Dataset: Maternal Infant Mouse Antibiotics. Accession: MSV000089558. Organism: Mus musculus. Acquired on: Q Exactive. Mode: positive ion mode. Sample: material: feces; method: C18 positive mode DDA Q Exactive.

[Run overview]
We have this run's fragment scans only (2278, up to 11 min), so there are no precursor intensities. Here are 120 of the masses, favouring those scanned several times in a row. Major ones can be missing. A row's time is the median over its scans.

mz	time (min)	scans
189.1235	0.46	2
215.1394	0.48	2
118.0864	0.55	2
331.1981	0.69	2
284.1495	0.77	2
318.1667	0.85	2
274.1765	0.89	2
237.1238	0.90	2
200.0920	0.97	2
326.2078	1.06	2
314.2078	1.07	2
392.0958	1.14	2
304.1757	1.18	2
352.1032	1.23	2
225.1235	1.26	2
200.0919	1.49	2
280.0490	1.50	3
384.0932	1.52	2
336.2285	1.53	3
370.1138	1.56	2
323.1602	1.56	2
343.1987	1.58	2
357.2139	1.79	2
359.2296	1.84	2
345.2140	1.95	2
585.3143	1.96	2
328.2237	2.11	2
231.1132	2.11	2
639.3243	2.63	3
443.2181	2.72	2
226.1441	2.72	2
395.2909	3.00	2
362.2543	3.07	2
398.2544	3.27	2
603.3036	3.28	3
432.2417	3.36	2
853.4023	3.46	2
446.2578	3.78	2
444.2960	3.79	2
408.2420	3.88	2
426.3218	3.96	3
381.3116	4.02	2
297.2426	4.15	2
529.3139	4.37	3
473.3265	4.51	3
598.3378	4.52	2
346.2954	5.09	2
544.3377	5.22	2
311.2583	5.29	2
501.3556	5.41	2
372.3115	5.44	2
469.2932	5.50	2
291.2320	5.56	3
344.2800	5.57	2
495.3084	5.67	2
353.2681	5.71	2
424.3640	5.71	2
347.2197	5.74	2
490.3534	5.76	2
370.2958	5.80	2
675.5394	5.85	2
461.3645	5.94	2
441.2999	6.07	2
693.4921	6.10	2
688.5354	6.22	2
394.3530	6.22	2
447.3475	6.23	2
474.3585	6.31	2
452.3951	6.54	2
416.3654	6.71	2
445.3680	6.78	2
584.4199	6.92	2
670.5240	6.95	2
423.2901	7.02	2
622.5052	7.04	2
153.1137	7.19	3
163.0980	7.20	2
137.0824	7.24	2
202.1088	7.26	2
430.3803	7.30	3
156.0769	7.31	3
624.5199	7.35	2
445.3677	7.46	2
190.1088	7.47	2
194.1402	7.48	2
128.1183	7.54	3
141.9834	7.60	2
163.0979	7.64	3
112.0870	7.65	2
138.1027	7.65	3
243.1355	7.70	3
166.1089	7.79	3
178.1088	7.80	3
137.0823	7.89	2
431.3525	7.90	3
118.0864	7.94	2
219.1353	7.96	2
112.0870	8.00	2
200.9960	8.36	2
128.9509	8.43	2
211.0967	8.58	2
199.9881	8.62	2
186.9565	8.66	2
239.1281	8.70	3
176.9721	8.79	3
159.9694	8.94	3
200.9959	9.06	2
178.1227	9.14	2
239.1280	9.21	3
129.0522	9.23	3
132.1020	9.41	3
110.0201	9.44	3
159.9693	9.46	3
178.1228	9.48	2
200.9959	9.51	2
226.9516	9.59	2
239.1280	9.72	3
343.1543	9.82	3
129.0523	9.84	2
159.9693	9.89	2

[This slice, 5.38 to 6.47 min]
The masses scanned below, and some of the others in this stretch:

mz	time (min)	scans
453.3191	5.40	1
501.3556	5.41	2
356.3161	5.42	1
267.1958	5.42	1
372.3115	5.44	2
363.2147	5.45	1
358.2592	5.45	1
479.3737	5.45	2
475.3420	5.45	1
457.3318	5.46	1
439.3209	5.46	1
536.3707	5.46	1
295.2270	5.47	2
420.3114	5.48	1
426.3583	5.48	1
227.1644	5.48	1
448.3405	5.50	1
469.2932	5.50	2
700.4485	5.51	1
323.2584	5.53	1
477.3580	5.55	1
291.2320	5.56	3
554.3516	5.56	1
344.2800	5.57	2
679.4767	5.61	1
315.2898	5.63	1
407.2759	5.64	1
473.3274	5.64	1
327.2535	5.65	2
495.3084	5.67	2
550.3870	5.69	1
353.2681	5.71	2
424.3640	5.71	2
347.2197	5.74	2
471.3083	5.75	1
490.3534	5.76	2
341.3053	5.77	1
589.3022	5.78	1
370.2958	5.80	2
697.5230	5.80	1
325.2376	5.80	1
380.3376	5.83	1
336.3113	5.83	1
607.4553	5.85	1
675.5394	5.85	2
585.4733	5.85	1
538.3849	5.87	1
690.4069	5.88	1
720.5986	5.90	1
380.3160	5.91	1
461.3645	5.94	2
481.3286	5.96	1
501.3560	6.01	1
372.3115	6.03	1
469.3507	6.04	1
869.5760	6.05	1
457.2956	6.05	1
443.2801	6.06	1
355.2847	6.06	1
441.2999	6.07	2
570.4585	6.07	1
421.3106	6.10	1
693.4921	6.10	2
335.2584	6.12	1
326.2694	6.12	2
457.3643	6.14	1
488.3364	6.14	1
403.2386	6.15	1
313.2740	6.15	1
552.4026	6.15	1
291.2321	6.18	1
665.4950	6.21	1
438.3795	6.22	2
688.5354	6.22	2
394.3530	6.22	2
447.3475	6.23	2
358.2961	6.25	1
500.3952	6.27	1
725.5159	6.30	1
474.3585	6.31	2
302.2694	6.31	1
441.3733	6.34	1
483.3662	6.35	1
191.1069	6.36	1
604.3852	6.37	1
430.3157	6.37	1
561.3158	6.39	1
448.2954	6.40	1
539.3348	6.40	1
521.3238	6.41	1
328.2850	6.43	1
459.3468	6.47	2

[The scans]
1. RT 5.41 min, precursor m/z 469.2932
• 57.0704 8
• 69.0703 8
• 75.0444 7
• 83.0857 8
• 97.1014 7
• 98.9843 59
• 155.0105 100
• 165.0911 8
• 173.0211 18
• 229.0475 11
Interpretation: Lipid LPG O-16:1 (C22H45O8P, [M+H]+); chains and positions are not fixed.
Annotated peaks: 57.0704: C4H9+; 69.0703: C5H9+; 75.0444: C3H7O2+; 83.0857: C6H11+; 97.1014: C7H13+; 98.9843: H4O4P+; 155.0105: C3H8O5P+; 165.0911: C10H13O2+; 173.0211: C3H10O6P+; 229.0475: C6H14O7P+

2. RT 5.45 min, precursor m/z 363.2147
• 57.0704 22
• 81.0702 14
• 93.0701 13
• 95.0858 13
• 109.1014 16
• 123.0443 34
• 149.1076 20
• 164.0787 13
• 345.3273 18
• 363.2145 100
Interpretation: Composition C19H32NaO5+; not identified further. This ion alone may not settle the call.
Annotated peaks: 57.0704: C4H9+; 81.0702: C6H9+; 93.0701: C7H9+; 95.0858: C7H11+; 109.1014: C8H13+; 123.0443: C7H7O2+; 363.2145: C19H32NaO5+ (precursor)

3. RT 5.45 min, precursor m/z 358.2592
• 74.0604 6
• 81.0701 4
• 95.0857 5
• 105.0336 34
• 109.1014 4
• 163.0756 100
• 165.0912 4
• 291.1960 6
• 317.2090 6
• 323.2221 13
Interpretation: Likely formula C19H32O5 ([M+NH4]+, ion C19H36NO5+).
Annotated peaks: 81.0701: C6H9+; 95.0857: C7H11+; 105.0336: C7H5O+; 163.0756: C10H11O2+; 291.1960: C18H27O3+; 323.2221: C19H31O4+ loss of H2O + NH3

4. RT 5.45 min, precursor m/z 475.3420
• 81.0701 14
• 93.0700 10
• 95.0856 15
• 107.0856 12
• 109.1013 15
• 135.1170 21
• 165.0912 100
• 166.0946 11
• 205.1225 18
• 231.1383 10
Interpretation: Composition C29H47O5+; not identified further. Class: Prenol lipids.
Annotated peaks: 81.0701: C6H9+; 93.0700: C7H9+; 95.0856: C7H11+; 107.0856: C8H11+; 109.1013: C8H13+; 135.1170: C10H15+; 165.0912: C10H13O2+; 205.1225: C13H17O2+; 231.1383: C15H19O2+

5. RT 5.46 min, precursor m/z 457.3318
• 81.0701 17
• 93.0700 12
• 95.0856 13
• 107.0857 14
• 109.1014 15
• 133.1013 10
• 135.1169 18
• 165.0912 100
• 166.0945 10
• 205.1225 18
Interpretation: [M+H]+ of C29H44O4; a weak lead is CC(=CCCC(C)=CCCC1(C)CCc2c(C)c(O)c(C)c(C)c2O1)CCC=C(CO)CO or something close to it. Class: Prenol lipids.
Annotated peaks: 81.0701: C6H9+; 93.0700: C7H9+; 95.0856: C7H11+; 107.0857: C8H11+; 109.1014: C8H13+; 133.1013: C10H13+; 135.1169: C10H15+; 165.0912: C10H13O2+; 205.1225: C13H17O2+
Chance of each structure for C29H44O4 [M+H]+: CC(=CCCC(C)=CCCC1(C)CCc2c(C)c(O)c(C)c(C)c2O1)CCC=C(CO)CO (0.15); CC(=CCCC1(C)CCc2c(C)c(O)c(C)c(C)c2O1)CCC=C(C)CCCC(C)C(=O)O (in silico) (0.05); something else (0.80)

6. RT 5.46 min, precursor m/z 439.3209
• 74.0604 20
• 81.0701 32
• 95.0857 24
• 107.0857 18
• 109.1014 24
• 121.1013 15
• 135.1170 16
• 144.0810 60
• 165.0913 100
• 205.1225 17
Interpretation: Elutes with scan 5, and the two masses fit one molecule, C29H44O4, as [M+H]+ there and [M+H-H2O]+ here. The ion is then C29H43O3+.
Annotated peaks: 81.0701: C6H9+; 95.0857: C7H11+; 107.0857: C8H11+; 109.1014: C8H13+; 135.1170: C10H15+; 165.0913: C10H13O2+; 205.1225: C13H17O2+
Chance of each structure: CC(=CCCC(C)=CCCC1(C)CCc2c(C)c(O)c(C)c(C)c2O1)CCC=C(CO)CO as [M+H-H2O]+ (0.15); CC(=CCCC(C)=CCCC1(C)CCc2c(C)c(O)c(C)c(C)c2O1)CCC=C1COC1 as [M+H]+ (0.04); CC(=CCCC(C)=CCCC(C)(O)CCc1c(C)c(O)c(C)c(C)c1O)CCC=C1COC1 as [M+H-H2O]+ (0.04); something else (0.77)

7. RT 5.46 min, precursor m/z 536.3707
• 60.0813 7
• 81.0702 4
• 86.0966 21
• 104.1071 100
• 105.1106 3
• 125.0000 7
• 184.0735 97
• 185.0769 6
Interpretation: [M+H]+ of LPC 19:1, C27H54NO7P (rule-based lipid annotation). Double-bond position and branching are not determined.
Annotated peaks: 60.0813: C3H10N+; 86.0966: C5H12N+; 104.1071: C5H14NO+; 125.0000: C2H6O4P+; 184.0735: C5H15NO4P+

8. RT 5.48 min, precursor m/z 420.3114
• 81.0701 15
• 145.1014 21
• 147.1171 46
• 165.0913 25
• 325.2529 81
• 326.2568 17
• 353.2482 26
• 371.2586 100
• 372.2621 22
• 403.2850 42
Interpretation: Composition C25H42NO4+; not identified further. Class: Steroids and steroid derivatives.
Annotated peaks: 81.0701: C6H9+; 145.1014: C11H13+; 147.1171: C11H15+; 165.0913: C10H13O2+; 325.2529: C23H33O+; 353.2482: C24H33O2+; 371.2586: C24H35O3+; 403.2850: C25H39O4+ loss of NH3

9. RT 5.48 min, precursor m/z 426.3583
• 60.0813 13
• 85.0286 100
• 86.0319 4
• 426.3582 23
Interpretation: Composition C25H48NO4+; not identified further. Class: Fatty Acyls.
Annotated peaks: 60.0813: C3H10N+; 85.0286: C4H5O2+; 426.3582: C25H48NO4+ (precursor)

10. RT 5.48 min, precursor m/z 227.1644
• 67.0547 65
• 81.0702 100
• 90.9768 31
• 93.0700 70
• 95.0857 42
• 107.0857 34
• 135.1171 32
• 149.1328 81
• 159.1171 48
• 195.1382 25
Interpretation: Likely formula C13H22O3 ([M+H]+, ion C13H23O3+).
Annotated peaks: 67.0547: C5H7+; 81.0702: C6H9+; 93.0700: C7H9+; 95.0857: C7H11+; 107.0857: C8H11+; 135.1171: C10H15+ loss of C3H8O3; 149.1328: C11H17+ loss of C2H6O3; 159.1171: C12H15+; 195.1382: C12H19O2+ loss of CH4O

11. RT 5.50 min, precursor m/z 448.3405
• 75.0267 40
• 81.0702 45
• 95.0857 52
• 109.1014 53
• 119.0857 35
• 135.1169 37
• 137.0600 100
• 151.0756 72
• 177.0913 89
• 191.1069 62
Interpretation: Composition C25H47NNaO4+; not identified further. Class: Fatty Acyls. This ion alone may not settle the call.
Annotated peaks: 81.0702: C6H9+; 95.0857: C7H11+; 109.1014: C8H13+; 119.0857: C9H11+; 135.1169: C10H15+; 137.0600: C8H9O2+; 151.0756: C9H11O2+; 177.0913: C11H13O2+; 191.1069: C12H15O2+

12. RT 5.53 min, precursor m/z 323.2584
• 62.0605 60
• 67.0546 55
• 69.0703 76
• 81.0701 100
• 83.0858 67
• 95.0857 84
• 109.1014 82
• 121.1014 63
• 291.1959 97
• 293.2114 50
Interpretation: Composition C20H35O3+; not identified further.
Annotated peaks: 67.0546: C5H7+; 69.0703: C5H9+; 81.0701: C6H9+; 83.0858: C6H11+; 95.0857: C7H11+; 109.1014: C8H13+; 293.2114: C18H29O3+ loss of C2H6

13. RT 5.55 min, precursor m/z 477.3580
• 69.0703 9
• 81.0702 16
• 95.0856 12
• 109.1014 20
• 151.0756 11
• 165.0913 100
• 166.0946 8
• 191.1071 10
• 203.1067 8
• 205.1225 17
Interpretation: Composition C29H49O5+; not identified further. Class: Prenol lipids.
Annotated peaks: 69.0703: C5H9+; 81.0702: C6H9+; 95.0856: C7H11+; 109.1014: C8H13+; 151.0756: C9H11O2+; 165.0913: C10H13O2+; 191.1071: C12H15O2+; 203.1067: C13H15O2+; 205.1225: C13H17O2+

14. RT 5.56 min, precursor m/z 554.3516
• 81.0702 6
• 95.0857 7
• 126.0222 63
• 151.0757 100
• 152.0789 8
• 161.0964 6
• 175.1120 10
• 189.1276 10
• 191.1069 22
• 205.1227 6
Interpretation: Composition C30H52NO6S+; not identified further. Class: Prenol lipids.
Annotated peaks: 81.0702: C6H9+; 95.0857: C7H11+; 126.0222: C2H8NO3S+; 151.0757: C9H11O2+; 161.0964: C11H13O+; 175.1120: C12H15O+; 189.1276: C13H17O+; 191.1069: C12H15O2+; 205.1227: C13H17O2+

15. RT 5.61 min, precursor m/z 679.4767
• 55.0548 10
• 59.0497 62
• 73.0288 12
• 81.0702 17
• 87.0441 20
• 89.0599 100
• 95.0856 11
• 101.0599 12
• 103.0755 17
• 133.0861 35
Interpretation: Small ions: 133.0861 C6H13O3+, 103.0755 C5H11O2+, 101.0599 C5H9O2+, 95.0856 C7H11+, 89.0599 C4H9O2+, 87.0441 C4H7O2+, 81.0702 C6H9+, 73.0288 C3H5O2+, 59.0497 C3H7O+. Commonly read as 133.0861 (polyethylene glycol unit), 89.0599 (polyethylene glycol unit), though other structures fit. Candidate ion formulas, none certain: C37H68NaO9+ 0.22.

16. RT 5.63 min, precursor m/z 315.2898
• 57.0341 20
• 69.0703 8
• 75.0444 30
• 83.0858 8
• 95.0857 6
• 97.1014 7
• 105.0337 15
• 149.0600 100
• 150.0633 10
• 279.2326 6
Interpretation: Likely formula C19H38O3 ([M+H]+, ion C19H39O3+).

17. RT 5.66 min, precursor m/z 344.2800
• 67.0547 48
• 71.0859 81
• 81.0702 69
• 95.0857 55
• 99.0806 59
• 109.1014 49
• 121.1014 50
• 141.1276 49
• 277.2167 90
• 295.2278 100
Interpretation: Composition C19H38NO4+; not identified further. Class: Fatty Acyls.
Annotated peaks: 67.0547: C5H7+; 71.0859: C5H11+; 81.0702: C6H9+; 95.0857: C7H11+; 99.0806: C6H11O+; 109.1014: C8H13+; 141.1276: C9H17O+; 277.2167: C18H29O2+; 295.2278: C18H31O3+

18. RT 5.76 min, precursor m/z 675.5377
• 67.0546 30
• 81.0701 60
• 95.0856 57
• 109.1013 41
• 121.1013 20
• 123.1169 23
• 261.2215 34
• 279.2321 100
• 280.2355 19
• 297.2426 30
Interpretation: Small ions: 123.1169 C9H15+, 109.1013 C8H13+, 95.0856 C7H11+, 81.0701 C6H9+, 67.0546 C5H7+.

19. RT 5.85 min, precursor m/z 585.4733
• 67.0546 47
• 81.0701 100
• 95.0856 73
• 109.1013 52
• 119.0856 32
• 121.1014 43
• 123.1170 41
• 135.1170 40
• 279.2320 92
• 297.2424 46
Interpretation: Best ion formula, uncertain: C34H65O7+.
Annotated peaks: 67.0546: C5H7+; 81.0701: C6H9+; 95.0856: C7H11+; 109.1013: C8H13+; 119.0856: C9H11+; 123.1170: C9H15+; 135.1170: C10H15+; 279.2320: C18H31O2+; 297.2424: C18H33O3+

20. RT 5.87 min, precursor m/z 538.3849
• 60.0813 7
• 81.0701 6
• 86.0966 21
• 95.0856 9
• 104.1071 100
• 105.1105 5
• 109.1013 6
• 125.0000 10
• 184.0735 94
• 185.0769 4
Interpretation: Likely the lipid LPC 19:0 (C27H56NO7P, [M+H]+).
Annotated peaks: 60.0813: C3H10N+; 81.0701: C6H9+; 86.0966: C5H12N+; 95.0856: C7H11+; 104.1071: C5H14NO+; 109.1013: C8H13+; 125.0000: C2H6O4P+; 184.0735: C5H15NO4P+

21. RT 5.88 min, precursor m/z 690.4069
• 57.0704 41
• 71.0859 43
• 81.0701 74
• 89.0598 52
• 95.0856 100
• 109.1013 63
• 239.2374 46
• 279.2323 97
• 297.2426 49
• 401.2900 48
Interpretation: Best ion formula, uncertain: C34H60NO13+.
Annotated peaks: 57.0704: C4H9+; 71.0859: C5H11+; 81.0701: C6H9+; 89.0598: C4H9O2+; 95.0856: C7H11+; 109.1013: C8H13+; 239.2374: C16H31O+; 279.2323: C18H31O2+; 297.2426: C18H33O3+; 401.2900: C22H41O6+

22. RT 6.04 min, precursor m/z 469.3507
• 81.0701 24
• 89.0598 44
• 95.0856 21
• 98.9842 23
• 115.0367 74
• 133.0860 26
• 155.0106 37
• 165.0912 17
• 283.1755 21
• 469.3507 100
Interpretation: Small ions: 165.0912 C10H13O2+, 133.0860 C6H13O3+, 95.0856 C7H11+, 89.0598 C4H9O2+, 81.0701 C6H9+. Commonly read as 133.0860 (polyethylene glycol unit), 89.0598 (polyethylene glycol unit), though other structures fit. Candidate ion formulas, none certain: C25H50NaO6+ 0.10.

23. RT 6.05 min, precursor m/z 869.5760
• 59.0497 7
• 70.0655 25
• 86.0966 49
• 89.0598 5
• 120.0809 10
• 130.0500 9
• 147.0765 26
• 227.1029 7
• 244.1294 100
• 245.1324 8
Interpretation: Best ion formula, uncertain: C47H77N6O9+.
Annotated peaks: 59.0497: C3H7O+; 70.0655: C4H8N+; 86.0966: C5H12N+; 120.0809: C8H10N+; 130.0500: C5H8NO3+; 147.0765: C5H11N2O3+; 227.1029: C10H15N2O4+; 244.1294: C10H18N3O4+

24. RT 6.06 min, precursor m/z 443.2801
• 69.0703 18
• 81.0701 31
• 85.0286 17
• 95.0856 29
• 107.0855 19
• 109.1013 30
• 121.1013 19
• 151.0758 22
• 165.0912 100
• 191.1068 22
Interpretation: Candidate ion formulas, none certain: C27H39O5+ 0.90. If C27H39O5+: peaks explained: 191.1068 C12H15O2+, 165.0912 C10H13O2+, 151.0758 C9H11O2+, 109.1013 C8H13+, 107.0855 C8H11+, 95.0856 C7H11+, 85.0286 C4H5O2+, 81.0701 C6H9+, 69.0703 C5H9+.

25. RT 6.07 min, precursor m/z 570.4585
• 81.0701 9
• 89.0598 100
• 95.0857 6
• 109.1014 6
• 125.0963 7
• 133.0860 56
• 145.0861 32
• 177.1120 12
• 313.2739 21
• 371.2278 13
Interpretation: Best ion formula, uncertain: C29H64NO9+.
Annotated peaks: 81.0701: C6H9+; 89.0598: C4H9O2+; 95.0857: C7H11+; 109.1014: C8H13+; 125.0963: C8H13O+; 133.0860: C6H13O3+; 145.0861: C7H13O3+; 177.1120: C8H17O4+; 313.2739: C19H37O3+; 371.2278: C16H35O9+

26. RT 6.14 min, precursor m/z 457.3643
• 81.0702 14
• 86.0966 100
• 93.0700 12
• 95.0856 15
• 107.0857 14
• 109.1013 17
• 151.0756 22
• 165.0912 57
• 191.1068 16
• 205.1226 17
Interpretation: Candidate ion formulas, none certain: C25H49N2O5+ 0.85. If C25H49N2O5+: assigned product ions: 205.1226 C13H17O2+, 191.1068 C12H15O2+, 165.0912 C10H13O2+, 151.0756 C9H11O2+, 109.1013 C8H13+, 107.0857 C8H11+, 95.0856 C7H11+, 93.0700 C7H9+, 86.0966 C5H12N+, 81.0702 C6H9+.

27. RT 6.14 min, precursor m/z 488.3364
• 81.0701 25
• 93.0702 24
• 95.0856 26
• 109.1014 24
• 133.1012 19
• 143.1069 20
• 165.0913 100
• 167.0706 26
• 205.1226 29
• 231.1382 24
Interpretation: Small ions: 167.0706 C9H11O3+, 165.0913 C10H13O2+, 143.1069 C8H15O2+, 133.1012 C10H13+, 109.1014 C8H13+, 95.0856 C7H11+, 93.0702 C7H9+, 81.0701 C6H9+. Candidate ion formulas, none certain: C29H46NO5+ 0.44.

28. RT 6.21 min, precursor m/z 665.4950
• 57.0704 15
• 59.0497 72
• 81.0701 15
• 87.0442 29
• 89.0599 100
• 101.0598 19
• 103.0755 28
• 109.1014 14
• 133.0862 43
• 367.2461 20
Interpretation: Small ions: 133.0862 C6H13O3+, 109.1014 C8H13+, 103.0755 C5H11O2+, 101.0598 C5H9O2+, 89.0599 C4H9O2+, 87.0442 C4H7O2+, 81.0701 C6H9+, 59.0497 C3H7O+, 57.0704 C4H9+. Commonly read as 133.0862 (polyethylene glycol unit), 89.0599 (polyethylene glycol unit), though other structures fit. Candidate ion formulas, none certain: C34H69N2O10+ 0.16.

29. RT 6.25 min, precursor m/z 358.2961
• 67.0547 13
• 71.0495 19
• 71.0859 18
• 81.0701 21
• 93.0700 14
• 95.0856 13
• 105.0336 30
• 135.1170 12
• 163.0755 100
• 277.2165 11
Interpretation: Best ion formula, uncertain: C20H40NO4+.
Annotated peaks: 67.0547: C5H7+; 71.0495: C4H7O+; 71.0859: C5H11+; 81.0701: C6H9+; 93.0700: C7H9+; 95.0856: C7H11+; 105.0336: C7H5O+; 135.1170: C10H15+; 163.0755: C10H11O2+; 277.2165: C18H29O2+

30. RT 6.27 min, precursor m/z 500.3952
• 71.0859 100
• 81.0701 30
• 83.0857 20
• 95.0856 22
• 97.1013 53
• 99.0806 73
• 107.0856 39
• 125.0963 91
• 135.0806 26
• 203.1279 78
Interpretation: Best ion formula, uncertain: C28H54NO6+. This spectrum alone may not be enough to confirm it.
Annotated peaks: 71.0859: C5H11+; 81.0701: C6H9+; 83.0857: C6H11+; 95.0856: C7H11+; 97.1013: C7H13+; 99.0806: C6H11O+; 107.0856: C8H11+; 125.0963: C8H13O+; 135.0806: C9H11O+; 203.1279: C10H19O4+

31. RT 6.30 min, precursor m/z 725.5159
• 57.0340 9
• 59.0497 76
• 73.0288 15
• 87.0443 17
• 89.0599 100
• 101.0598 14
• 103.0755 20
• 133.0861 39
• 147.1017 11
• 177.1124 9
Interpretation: Small ions: 147.1017 C7H15O3+, 133.0861 C6H13O3+, 103.0755 C5H11O2+, 101.0598 C5H9O2+, 89.0599 C4H9O2+, 87.0443 C4H7O2+, 73.0288 C3H5O2+, 59.0497 C3H7O+, 57.0340 C3H5O+. Commonly read as 133.0861 (polyethylene glycol unit), 89.0599 (polyethylene glycol unit), though other structures fit.

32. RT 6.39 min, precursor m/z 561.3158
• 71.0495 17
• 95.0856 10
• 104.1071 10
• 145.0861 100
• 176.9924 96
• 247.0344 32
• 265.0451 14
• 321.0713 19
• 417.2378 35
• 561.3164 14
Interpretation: Best ion formula, uncertain: C26H51NaO9P+.
Annotated peaks: 71.0495: C4H7O+; 95.0856: C7H11+; 145.0861: C7H13O3+; 176.9924: C3H7NaO5P+; 247.0344: C7H13NaO6P+; 265.0451: C7H15NaO7P+; 321.0713: C10H19NaO8P+; 417.2378: C19H39NaO6P+; 561.3164: C26H51NaO9P+ (precursor)

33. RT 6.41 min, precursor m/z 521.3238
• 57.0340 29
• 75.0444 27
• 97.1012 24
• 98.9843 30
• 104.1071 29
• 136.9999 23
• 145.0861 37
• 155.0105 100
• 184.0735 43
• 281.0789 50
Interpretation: Small ions: 145.0861 C7H13O3+, 104.1071 C5H14NO+, 97.1012 C7H13+, 75.0444 C3H7O2+, 57.0340 C3H5O+. Commonly read as 104.1071 (choline), though other structures fit.

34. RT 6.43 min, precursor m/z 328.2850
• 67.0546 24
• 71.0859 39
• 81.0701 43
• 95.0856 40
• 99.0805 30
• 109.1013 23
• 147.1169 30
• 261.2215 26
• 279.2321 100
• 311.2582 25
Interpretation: Composition C19H38NO3+; not identified further.
Annotated peaks: 67.0546: C5H7+; 71.0859: C5H11+; 81.0701: C6H9+; 95.0856: C7H11+; 99.0805: C6H11O+; 109.1013: C8H13+; 147.1169: C11H15+; 261.2215: C18H29O+; 279.2321: C18H31O2+; 311.2582: C19H35O3+ loss of NH3

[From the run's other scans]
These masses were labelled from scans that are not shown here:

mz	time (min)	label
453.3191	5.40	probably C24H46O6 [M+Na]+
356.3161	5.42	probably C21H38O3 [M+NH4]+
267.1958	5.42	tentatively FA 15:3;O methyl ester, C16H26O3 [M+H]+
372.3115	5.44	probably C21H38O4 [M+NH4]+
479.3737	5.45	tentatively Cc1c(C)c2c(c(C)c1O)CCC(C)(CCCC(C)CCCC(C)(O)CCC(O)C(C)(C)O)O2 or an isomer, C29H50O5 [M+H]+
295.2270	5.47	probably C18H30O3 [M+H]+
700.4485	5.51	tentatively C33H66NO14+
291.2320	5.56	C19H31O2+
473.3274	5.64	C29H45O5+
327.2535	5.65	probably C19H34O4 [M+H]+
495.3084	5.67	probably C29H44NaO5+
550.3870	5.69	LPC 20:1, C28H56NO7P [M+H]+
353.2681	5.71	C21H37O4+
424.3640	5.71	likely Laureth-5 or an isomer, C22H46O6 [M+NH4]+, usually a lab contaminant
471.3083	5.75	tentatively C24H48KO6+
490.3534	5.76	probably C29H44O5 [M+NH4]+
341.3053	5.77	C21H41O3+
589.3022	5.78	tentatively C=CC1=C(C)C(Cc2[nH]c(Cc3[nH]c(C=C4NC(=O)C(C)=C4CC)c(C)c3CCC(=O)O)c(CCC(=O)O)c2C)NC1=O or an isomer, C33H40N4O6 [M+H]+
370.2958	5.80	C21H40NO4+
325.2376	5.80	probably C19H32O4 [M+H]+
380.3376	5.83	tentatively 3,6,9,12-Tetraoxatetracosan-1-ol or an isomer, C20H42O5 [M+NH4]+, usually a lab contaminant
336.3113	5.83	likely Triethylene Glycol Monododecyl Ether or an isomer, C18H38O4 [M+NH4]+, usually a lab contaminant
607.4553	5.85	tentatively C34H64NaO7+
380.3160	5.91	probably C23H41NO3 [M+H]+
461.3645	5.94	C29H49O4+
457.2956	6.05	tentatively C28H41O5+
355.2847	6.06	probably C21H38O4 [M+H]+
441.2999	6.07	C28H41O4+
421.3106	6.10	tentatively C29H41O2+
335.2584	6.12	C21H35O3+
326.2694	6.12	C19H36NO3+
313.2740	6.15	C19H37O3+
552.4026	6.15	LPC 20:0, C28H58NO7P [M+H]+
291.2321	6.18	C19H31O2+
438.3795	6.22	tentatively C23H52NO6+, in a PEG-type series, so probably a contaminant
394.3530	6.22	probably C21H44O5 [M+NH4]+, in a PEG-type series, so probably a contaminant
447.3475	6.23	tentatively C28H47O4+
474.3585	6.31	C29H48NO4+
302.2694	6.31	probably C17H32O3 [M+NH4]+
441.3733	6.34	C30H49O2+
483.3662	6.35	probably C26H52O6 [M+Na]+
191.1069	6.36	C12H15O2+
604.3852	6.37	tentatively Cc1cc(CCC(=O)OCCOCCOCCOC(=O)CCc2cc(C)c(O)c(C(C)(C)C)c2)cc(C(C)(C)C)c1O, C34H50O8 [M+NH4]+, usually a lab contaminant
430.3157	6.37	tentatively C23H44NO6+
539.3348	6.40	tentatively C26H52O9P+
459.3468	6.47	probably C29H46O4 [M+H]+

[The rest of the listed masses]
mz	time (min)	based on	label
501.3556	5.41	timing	probably [M+Na]+ of the molecule that gives 479.3737 (C29H50O5)
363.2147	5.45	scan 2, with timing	probably [M+Na]+ of the molecule that gives 358.2592 (C19H32O5)
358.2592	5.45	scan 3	probably C19H32O5 [M+NH4]+
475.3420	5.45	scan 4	C29H47O5+
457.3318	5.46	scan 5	tentatively CC(=CCCC(C)=CCCC1(C)CCc2c(C)c(O)c(C)c(C)c2O1)CCC=C(CO)CO or an isomer, C29H44O4 [M+H]+
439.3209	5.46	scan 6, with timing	probably [M+H-H2O]+ of the molecule that gives 457.3318 (C29H44O4)
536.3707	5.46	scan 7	LPC 19:1, C27H54NO7P [M+H]+
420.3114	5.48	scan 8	C25H42NO4+
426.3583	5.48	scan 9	C25H48NO4+
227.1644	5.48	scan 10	probably C13H22O3 [M+H]+
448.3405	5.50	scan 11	probably C25H47NNaO4+
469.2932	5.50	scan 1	LPG O-16:1, C22H45O8P [M+H]+
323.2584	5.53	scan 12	C20H35O3+
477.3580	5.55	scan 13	C29H49O5+
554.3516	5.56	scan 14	C30H52NO6S+
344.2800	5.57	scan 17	C19H38NO4+
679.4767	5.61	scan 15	unknown
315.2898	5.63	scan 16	probably C19H38O3 [M+H]+
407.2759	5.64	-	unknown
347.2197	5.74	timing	probably [M+Na]+ of the molecule that gives 325.2376 (C19H32O4)
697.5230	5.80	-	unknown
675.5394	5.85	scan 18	unknown
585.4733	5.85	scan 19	tentatively C34H65O7+
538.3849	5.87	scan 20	likely LPC 19:0, C27H56NO7P [M+H]+
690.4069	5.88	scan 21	tentatively C34H60NO13+
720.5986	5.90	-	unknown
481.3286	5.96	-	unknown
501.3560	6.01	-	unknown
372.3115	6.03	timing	probably [M+NH4]+ of the molecule that gives 355.2847 (C21H38O4)
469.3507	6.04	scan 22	unknown
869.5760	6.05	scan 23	tentatively C47H77N6O9+
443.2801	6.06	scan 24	unknown
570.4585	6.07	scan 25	tentatively C29H64NO9+, in a PEG-type series, so probably a contaminant
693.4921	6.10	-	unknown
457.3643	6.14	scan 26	unknown
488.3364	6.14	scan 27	unknown
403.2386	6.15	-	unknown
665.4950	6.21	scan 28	unknown
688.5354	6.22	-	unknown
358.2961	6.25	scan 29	tentatively C20H40NO4+
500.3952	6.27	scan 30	tentatively C28H54NO6+
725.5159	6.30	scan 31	unknown
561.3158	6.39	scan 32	tentatively C26H51NaO9P+
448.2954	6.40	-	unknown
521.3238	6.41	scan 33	unknown
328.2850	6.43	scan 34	C19H38NO3+

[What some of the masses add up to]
- At 5.45 min, 2 masses probably come from one molecule, C19H32O5: 358.2592 [M+NH4]+ and 363.2147 [M+Na]+.
- At 5.45 min, 2 masses probably come from one molecule, tentatively Cc1c(C)c2c(c(C)c1O)CCC(C)(CCCC(C)CCCC(C)(O)CCC(O)C(C)(C)O)O2 or an isomer (C29H50O5): 479.3737 [M+H]+ and 501.3556 [M+Na]+.
- At 5.46 min, 2 masses probably come from one molecule, tentatively CC(=CCCC(C)=CCCC1(C)CCc2c(C)c(O)c(C)c(C)c2O1)CCC=C(CO)CO or an isomer (C29H44O4): 457.3318 [M+H]+ and 439.3209 [M+H-H2O]+.
- At 5.80 min, 2 masses probably come from one molecule, C19H32O4: 325.2376 [M+H]+ and 347.2197 [M+Na]+.
- At 6.06 min, 2 masses probably come from one molecule, C21H38O4: 355.2847 [M+H]+ and 372.3115 [M+NH4]+.